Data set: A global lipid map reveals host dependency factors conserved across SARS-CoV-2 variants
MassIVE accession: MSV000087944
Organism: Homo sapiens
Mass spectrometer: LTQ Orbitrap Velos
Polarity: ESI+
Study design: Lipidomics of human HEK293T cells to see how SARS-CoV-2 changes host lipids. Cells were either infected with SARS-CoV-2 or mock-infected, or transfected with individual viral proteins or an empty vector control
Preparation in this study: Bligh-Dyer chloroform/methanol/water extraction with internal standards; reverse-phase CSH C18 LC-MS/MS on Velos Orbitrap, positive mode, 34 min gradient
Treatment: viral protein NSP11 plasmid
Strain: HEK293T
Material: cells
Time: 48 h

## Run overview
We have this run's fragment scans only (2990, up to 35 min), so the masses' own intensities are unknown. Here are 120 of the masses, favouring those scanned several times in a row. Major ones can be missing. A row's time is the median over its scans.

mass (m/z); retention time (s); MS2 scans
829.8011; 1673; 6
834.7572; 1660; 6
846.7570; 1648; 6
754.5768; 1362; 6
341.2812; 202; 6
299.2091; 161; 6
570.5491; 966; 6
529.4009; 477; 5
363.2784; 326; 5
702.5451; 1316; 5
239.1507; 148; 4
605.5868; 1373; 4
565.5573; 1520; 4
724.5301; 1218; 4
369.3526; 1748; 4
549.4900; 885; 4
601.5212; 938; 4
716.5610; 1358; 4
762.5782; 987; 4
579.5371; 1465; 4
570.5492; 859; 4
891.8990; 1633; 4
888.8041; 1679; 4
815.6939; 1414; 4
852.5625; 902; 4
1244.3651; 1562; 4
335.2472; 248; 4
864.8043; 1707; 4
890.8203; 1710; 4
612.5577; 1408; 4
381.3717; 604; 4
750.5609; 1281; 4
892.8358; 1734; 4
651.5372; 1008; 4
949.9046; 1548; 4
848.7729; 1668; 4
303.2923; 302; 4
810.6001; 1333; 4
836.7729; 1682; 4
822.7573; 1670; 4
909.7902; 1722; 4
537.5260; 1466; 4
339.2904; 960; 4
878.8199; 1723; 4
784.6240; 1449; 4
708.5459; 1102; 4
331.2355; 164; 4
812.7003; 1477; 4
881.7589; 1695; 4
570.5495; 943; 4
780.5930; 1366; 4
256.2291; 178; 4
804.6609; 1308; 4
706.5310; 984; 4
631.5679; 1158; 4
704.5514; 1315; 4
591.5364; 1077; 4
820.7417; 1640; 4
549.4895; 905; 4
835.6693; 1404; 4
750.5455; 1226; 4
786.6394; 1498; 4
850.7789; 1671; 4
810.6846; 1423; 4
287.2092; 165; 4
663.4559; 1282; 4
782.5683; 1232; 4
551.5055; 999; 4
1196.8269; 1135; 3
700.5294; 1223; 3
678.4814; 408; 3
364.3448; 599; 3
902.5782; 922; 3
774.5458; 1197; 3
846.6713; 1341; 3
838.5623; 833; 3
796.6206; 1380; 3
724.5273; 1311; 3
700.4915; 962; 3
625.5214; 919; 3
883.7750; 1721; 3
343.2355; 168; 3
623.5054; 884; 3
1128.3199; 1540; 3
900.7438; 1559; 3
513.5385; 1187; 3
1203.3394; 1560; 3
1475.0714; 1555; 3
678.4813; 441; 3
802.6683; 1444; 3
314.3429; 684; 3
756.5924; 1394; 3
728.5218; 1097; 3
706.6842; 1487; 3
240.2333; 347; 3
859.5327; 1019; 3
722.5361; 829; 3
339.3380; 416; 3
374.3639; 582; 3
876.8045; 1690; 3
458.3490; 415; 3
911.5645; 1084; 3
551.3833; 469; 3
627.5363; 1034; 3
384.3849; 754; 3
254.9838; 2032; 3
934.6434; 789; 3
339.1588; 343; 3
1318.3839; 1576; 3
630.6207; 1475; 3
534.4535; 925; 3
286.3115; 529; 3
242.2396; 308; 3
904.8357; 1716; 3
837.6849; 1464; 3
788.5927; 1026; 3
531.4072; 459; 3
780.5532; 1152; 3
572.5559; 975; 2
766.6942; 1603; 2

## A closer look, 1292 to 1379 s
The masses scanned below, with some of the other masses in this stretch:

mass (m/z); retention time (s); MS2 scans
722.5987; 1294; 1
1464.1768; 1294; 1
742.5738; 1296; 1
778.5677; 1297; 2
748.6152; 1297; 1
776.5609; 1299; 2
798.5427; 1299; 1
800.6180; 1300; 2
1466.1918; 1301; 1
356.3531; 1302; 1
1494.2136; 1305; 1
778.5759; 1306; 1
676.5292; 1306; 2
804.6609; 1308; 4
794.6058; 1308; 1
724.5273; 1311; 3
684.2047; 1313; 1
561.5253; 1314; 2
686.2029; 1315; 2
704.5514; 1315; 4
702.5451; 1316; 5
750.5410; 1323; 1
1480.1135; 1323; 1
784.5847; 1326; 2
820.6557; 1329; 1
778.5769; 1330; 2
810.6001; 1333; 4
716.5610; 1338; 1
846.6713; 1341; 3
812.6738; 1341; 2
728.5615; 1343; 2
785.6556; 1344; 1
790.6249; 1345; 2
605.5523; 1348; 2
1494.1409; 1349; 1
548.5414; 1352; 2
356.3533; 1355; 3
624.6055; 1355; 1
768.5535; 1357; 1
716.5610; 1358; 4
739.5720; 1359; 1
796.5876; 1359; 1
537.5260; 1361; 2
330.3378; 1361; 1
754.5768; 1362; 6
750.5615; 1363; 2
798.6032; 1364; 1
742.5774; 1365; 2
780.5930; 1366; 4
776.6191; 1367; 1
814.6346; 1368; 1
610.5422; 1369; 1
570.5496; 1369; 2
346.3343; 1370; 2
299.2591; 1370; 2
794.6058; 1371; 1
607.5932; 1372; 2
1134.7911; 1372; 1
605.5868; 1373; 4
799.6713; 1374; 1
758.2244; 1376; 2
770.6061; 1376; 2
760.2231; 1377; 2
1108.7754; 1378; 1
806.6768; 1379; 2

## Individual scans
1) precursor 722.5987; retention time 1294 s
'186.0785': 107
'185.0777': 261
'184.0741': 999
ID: Candidate ion formulas, none certain: C45H82NNaO2P+, score 0.30. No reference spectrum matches.

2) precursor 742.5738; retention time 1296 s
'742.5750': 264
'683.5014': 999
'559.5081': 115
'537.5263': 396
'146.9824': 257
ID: Ion C40H82NNaO7P+, likely [M+Na]+ of C40H82NO7P; structure open. Estimated probability 0.95. Likely class: Glycerophospholipids.
Fragment ions: 146.9824 C2H5NaO4P+; 537.5263 C35H69O3+; 559.5081 C35H68NaO3+; 683.5014 C37H73NaO7P+ (C3H9N lost); 742.5750 C40H82NNaO7P+ (precursor)

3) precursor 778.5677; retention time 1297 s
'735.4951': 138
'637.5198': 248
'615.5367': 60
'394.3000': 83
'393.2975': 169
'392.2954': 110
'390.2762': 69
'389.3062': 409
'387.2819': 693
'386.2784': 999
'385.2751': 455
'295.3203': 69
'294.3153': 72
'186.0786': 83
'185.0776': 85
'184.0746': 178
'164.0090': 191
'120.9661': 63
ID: Tentative composition C45H79NO7P+. The selected precursor is its M+2 isotope peak. Estimated probability 0.73.

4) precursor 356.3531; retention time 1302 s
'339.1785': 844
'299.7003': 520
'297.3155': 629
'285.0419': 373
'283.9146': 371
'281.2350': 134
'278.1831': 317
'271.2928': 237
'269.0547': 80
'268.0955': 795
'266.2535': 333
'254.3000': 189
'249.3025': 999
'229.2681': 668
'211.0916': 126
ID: The ion is C22H46NO2+. Much of the strong signal is not assigned to this ion.

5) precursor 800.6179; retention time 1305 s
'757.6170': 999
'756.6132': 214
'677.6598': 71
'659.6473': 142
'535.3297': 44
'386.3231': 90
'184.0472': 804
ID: Tentative composition C45H87NO8P+. A better scan would help confirm this.

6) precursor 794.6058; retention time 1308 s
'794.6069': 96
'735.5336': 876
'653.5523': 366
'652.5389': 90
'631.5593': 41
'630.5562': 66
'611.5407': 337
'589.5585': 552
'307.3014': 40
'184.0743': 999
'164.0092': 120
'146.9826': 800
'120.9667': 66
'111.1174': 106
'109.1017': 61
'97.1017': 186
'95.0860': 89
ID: The ion is C44H86NNaO7P+. Estimated probability 0.96. Likely class: Glycerophospholipids.
Fragment ions: 95.0860 C7H11+; 97.1017 C7H13+; 109.1017 C8H13+; 111.1174 C8H15+; 146.9826 C2H5NaO4P+; 164.0092 C2H8NNaO4P+; 307.3014 C21H39O+; 589.5585 C39H73O3+; 735.5336 C41H77NaO7P+ (C3H9N lost); 794.6069 C44H86NNaO7P+ (precursor)

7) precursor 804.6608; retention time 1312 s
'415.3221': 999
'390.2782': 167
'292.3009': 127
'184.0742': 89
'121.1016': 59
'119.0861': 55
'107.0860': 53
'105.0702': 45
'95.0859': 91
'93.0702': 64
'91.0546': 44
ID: Small ions: 121.1016 C9H13+, 119.0861 C9H11+, 107.0860 C8H11+, 95.0859 C7H11+, 93.0702 C7H9+. No formula scored well. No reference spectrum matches.

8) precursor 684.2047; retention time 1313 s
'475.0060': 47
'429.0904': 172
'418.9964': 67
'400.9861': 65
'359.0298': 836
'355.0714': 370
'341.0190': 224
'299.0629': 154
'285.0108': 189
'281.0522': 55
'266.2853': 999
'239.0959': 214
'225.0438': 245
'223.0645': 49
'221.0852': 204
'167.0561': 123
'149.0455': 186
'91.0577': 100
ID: Reads as siloxane background ion. Estimated probability 0.95.

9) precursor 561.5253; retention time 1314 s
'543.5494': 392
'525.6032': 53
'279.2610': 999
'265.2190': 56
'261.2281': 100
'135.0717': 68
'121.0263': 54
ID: Tentative composition C37H69O3+. A better scan would help confirm this. Much of the strong signal is not assigned to this ion.

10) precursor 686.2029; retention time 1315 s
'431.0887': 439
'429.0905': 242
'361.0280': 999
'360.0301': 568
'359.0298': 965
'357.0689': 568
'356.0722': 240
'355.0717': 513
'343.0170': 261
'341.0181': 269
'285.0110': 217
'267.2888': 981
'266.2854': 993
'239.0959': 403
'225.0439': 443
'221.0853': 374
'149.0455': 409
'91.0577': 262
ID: Reads as siloxane background ion. Estimated probability 0.95.

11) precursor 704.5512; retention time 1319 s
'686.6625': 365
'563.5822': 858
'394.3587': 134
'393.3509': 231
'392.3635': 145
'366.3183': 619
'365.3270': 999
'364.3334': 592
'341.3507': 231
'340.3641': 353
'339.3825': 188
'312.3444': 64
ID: Tentative composition C39H77NO7P+. The selected precursor is its M+2 isotope peak.

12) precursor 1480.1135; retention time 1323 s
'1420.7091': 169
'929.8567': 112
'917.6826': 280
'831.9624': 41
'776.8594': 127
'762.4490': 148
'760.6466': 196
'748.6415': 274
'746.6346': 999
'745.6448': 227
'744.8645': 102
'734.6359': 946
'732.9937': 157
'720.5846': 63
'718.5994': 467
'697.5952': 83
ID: Tentative composition C84H157N2O14P2+. Another ion of the same compound would help confirm this. Much of the strong signal is not assigned to this ion.

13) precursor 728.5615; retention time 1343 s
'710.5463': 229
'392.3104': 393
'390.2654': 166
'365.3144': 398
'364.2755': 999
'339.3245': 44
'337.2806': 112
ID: Tentative composition C41H79NO7P+. Estimated probability 0.82. Likely class: Glycerophospholipids. A better scan would help confirm this.
Fragment ions: 390.2654 C23H36NO4+

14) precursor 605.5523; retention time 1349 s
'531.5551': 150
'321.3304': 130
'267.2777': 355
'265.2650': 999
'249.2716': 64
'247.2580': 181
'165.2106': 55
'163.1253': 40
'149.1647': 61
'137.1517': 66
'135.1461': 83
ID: Tentative composition C39H73O4+. A better scan would help confirm this. Much of the strong signal is not assigned to this ion.

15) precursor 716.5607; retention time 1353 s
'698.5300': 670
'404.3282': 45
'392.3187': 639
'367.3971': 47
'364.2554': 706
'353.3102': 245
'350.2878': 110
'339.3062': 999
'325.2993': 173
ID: Tentative composition C40H79NO7P+.

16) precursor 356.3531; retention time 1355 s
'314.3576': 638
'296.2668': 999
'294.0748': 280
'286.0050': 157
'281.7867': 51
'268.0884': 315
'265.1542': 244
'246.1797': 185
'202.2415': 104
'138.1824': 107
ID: Tentative composition C22H46NO2+. Much of the strong signal is not assigned to this ion.

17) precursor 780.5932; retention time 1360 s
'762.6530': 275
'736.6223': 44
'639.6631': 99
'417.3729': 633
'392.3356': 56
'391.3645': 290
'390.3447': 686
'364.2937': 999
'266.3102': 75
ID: Tentative composition C45H83NO7P+. A better scan would help confirm this.

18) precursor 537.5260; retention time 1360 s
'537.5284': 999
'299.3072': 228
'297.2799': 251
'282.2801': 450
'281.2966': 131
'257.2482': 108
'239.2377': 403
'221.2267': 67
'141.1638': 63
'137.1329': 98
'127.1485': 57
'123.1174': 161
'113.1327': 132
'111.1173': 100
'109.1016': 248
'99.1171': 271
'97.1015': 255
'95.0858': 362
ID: Small ions: 141.1638 C10H21+, 137.1329 C10H17+, 127.1485 C9H19+, 123.1174 C9H15+, 113.1327 C8H17+, 111.1173 C8H15+, 109.1016 C8H13+, 99.1171 C7H15+, 97.1015 C7H13+, 95.0858 C7H11+. No formula scored well. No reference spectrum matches.

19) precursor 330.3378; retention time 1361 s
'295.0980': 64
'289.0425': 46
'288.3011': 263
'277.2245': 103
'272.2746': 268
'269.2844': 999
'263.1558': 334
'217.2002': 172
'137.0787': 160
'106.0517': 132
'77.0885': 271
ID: The ion is C20H44NO2+. Much of the strong signal is not assigned to this ion.

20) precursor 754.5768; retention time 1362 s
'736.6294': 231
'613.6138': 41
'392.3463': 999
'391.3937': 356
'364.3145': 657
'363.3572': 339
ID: Ion C43H81NO7P+, likely [M+H]+ of C43H80NO7P; structure open. Estimated probability 0.92. Likely class: Glycerophospholipids. A better scan would help confirm this.
Fragment ions: 391.3937 C27H51O+

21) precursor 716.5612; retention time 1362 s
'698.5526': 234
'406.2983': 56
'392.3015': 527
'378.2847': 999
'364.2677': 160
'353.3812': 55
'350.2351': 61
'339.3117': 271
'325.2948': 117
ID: Tentative composition C40H79NO7P+.

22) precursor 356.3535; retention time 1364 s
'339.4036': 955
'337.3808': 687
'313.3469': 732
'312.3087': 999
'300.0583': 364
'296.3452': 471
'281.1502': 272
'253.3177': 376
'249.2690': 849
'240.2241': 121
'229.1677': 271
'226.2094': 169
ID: The ion is C22H46NO2+. Much of the strong signal is not assigned to this ion.

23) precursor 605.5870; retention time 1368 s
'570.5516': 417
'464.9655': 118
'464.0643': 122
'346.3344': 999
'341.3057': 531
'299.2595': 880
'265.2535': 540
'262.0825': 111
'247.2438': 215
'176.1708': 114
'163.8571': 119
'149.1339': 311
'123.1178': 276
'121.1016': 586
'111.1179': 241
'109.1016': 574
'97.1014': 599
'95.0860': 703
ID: Reads as inorganic or metal-containing ion. A better scan would help confirm this. Estimated probability 0.78.

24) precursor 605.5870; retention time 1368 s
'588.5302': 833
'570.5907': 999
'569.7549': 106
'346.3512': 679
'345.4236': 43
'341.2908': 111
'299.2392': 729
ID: Reads as inorganic or metal-containing ion. Estimated probability 0.80.

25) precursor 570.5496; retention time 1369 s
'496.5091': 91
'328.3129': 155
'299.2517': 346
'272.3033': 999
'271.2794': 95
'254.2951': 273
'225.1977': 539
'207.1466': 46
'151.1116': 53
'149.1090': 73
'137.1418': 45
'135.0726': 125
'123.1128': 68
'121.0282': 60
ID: Tentative composition C35H72NO4+. A better scan would help confirm this. Much of the strong signal is not assigned to this ion.

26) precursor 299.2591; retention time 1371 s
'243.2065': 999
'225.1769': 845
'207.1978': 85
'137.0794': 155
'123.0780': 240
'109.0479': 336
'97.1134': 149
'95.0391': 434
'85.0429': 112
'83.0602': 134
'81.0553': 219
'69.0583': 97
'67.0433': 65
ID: The ion is C18H35O3+. A better scan would help confirm this. Much of the strong signal is not assigned to this ion.

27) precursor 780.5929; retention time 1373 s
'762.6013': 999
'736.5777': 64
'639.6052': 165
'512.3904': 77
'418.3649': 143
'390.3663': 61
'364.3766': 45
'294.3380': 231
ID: Tentative composition C45H83NO7P+. Much of the strong signal is not assigned to this ion.

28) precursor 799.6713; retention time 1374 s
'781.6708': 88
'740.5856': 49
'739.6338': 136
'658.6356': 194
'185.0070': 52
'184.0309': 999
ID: Ion C46H92N2O6P+, likely [M+H]+ of C46H91N2O6P; structure open. A better scan would help confirm this. Estimated probability 0.78.

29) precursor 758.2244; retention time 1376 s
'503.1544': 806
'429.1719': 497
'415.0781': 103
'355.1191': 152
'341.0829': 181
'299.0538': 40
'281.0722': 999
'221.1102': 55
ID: Reads as siloxane background ion. A better scan would help confirm this. Estimated probability 0.93.

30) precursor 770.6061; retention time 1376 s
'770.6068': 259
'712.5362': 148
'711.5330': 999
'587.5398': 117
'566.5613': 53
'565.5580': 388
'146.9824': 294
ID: Ion C42H86NNaO7P+, likely [M+Na]+ of C42H86NO7P; structure open. Estimated probability 0.87. Likely class: Glycerophospholipids.
Fragment ions: 146.9824 C2H5NaO4P+; 565.5580 C37H73O3+; 587.5398 C37H72NaO3+; 711.5330 C39H77NaO7P+ (C3H9N lost); 770.6068 C42H86NNaO7P+ (precursor)

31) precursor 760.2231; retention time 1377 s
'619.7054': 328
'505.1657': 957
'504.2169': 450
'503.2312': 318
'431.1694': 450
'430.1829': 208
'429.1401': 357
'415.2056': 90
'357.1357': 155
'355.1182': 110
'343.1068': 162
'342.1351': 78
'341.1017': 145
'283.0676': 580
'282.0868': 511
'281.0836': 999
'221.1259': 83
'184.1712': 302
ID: Reads as siloxane background ion. A better scan would help confirm this. Estimated probability 0.93.

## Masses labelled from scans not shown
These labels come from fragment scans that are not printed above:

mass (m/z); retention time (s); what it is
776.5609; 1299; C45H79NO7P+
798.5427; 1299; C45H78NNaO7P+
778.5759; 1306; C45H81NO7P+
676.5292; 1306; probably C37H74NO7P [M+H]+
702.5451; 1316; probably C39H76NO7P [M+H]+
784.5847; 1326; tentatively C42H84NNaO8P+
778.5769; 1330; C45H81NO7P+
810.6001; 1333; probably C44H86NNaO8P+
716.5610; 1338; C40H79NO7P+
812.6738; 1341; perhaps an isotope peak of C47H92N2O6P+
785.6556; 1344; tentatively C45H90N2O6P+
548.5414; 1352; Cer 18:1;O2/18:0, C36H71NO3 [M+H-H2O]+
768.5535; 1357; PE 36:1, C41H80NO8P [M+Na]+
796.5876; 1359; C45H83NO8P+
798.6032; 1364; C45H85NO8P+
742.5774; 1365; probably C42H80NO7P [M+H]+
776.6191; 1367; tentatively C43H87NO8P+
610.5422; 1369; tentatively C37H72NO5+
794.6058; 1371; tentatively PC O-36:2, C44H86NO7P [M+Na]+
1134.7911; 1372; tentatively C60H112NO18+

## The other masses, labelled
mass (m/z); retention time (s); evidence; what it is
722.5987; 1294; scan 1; unknown
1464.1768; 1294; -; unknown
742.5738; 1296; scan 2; probably C40H82NO7P [M+Na]+
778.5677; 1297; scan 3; perhaps an isotope peak of C45H79NO7P+
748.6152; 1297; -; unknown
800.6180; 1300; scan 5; tentatively C45H87NO8P+
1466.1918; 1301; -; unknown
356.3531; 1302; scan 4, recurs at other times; probably C22H46NO2+ (the spectrum may be mixed) (perhaps background, or a peak's tail)
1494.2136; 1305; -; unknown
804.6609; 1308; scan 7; unknown
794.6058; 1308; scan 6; C44H86NNaO7P+
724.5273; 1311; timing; probably [M+Na]+ of the molecule that gives 702.5451 (C39H76NO7P)
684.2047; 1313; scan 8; probably a siloxane background ion
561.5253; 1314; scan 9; tentatively C37H69O3+ (the spectrum may be mixed)
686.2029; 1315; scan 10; probably a siloxane background ion
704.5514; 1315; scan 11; perhaps an isotope peak of C39H77NO7P+
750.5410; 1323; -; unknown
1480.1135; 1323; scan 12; tentatively C84H157N2O14P2+ (the spectrum may be mixed)
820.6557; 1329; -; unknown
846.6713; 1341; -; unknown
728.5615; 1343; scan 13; tentatively C41H79NO7P+
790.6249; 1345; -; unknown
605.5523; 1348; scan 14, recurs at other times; tentatively C39H73O4+ (the spectrum may be mixed) (perhaps background, or a peak's tail)
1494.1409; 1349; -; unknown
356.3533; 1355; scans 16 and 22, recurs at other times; tentatively C22H46NO2+ (the spectrum may be mixed) (perhaps background, or a peak's tail)
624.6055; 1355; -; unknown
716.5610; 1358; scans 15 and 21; tentatively C40H79NO7P+
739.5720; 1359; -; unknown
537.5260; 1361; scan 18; unknown
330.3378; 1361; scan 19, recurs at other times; probably C20H44NO2+ (the spectrum may be mixed) (perhaps background, or a peak's tail)
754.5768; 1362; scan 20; probably C43H80NO7P [M+H]+
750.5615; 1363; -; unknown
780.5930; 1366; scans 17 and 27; tentatively C45H83NO7P+
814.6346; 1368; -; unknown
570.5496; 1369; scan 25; tentatively C35H72NO4+ (the spectrum may be mixed)
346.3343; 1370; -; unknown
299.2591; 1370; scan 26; probably C18H35O3+ (the spectrum may be mixed)
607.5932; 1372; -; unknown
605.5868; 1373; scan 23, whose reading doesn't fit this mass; unknown
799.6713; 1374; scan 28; probably C46H91N2O6P [M+H]+
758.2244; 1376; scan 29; probably a siloxane background ion
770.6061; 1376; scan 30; probably C42H86NO7P [M+Na]+
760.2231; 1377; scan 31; probably a siloxane background ion
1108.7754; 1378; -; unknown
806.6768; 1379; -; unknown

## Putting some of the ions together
- At 1316 s, 2 masses probably come from one molecule, C39H76NO7P: 702.5451 [M+H]+ and 724.5273 [M+Na]+.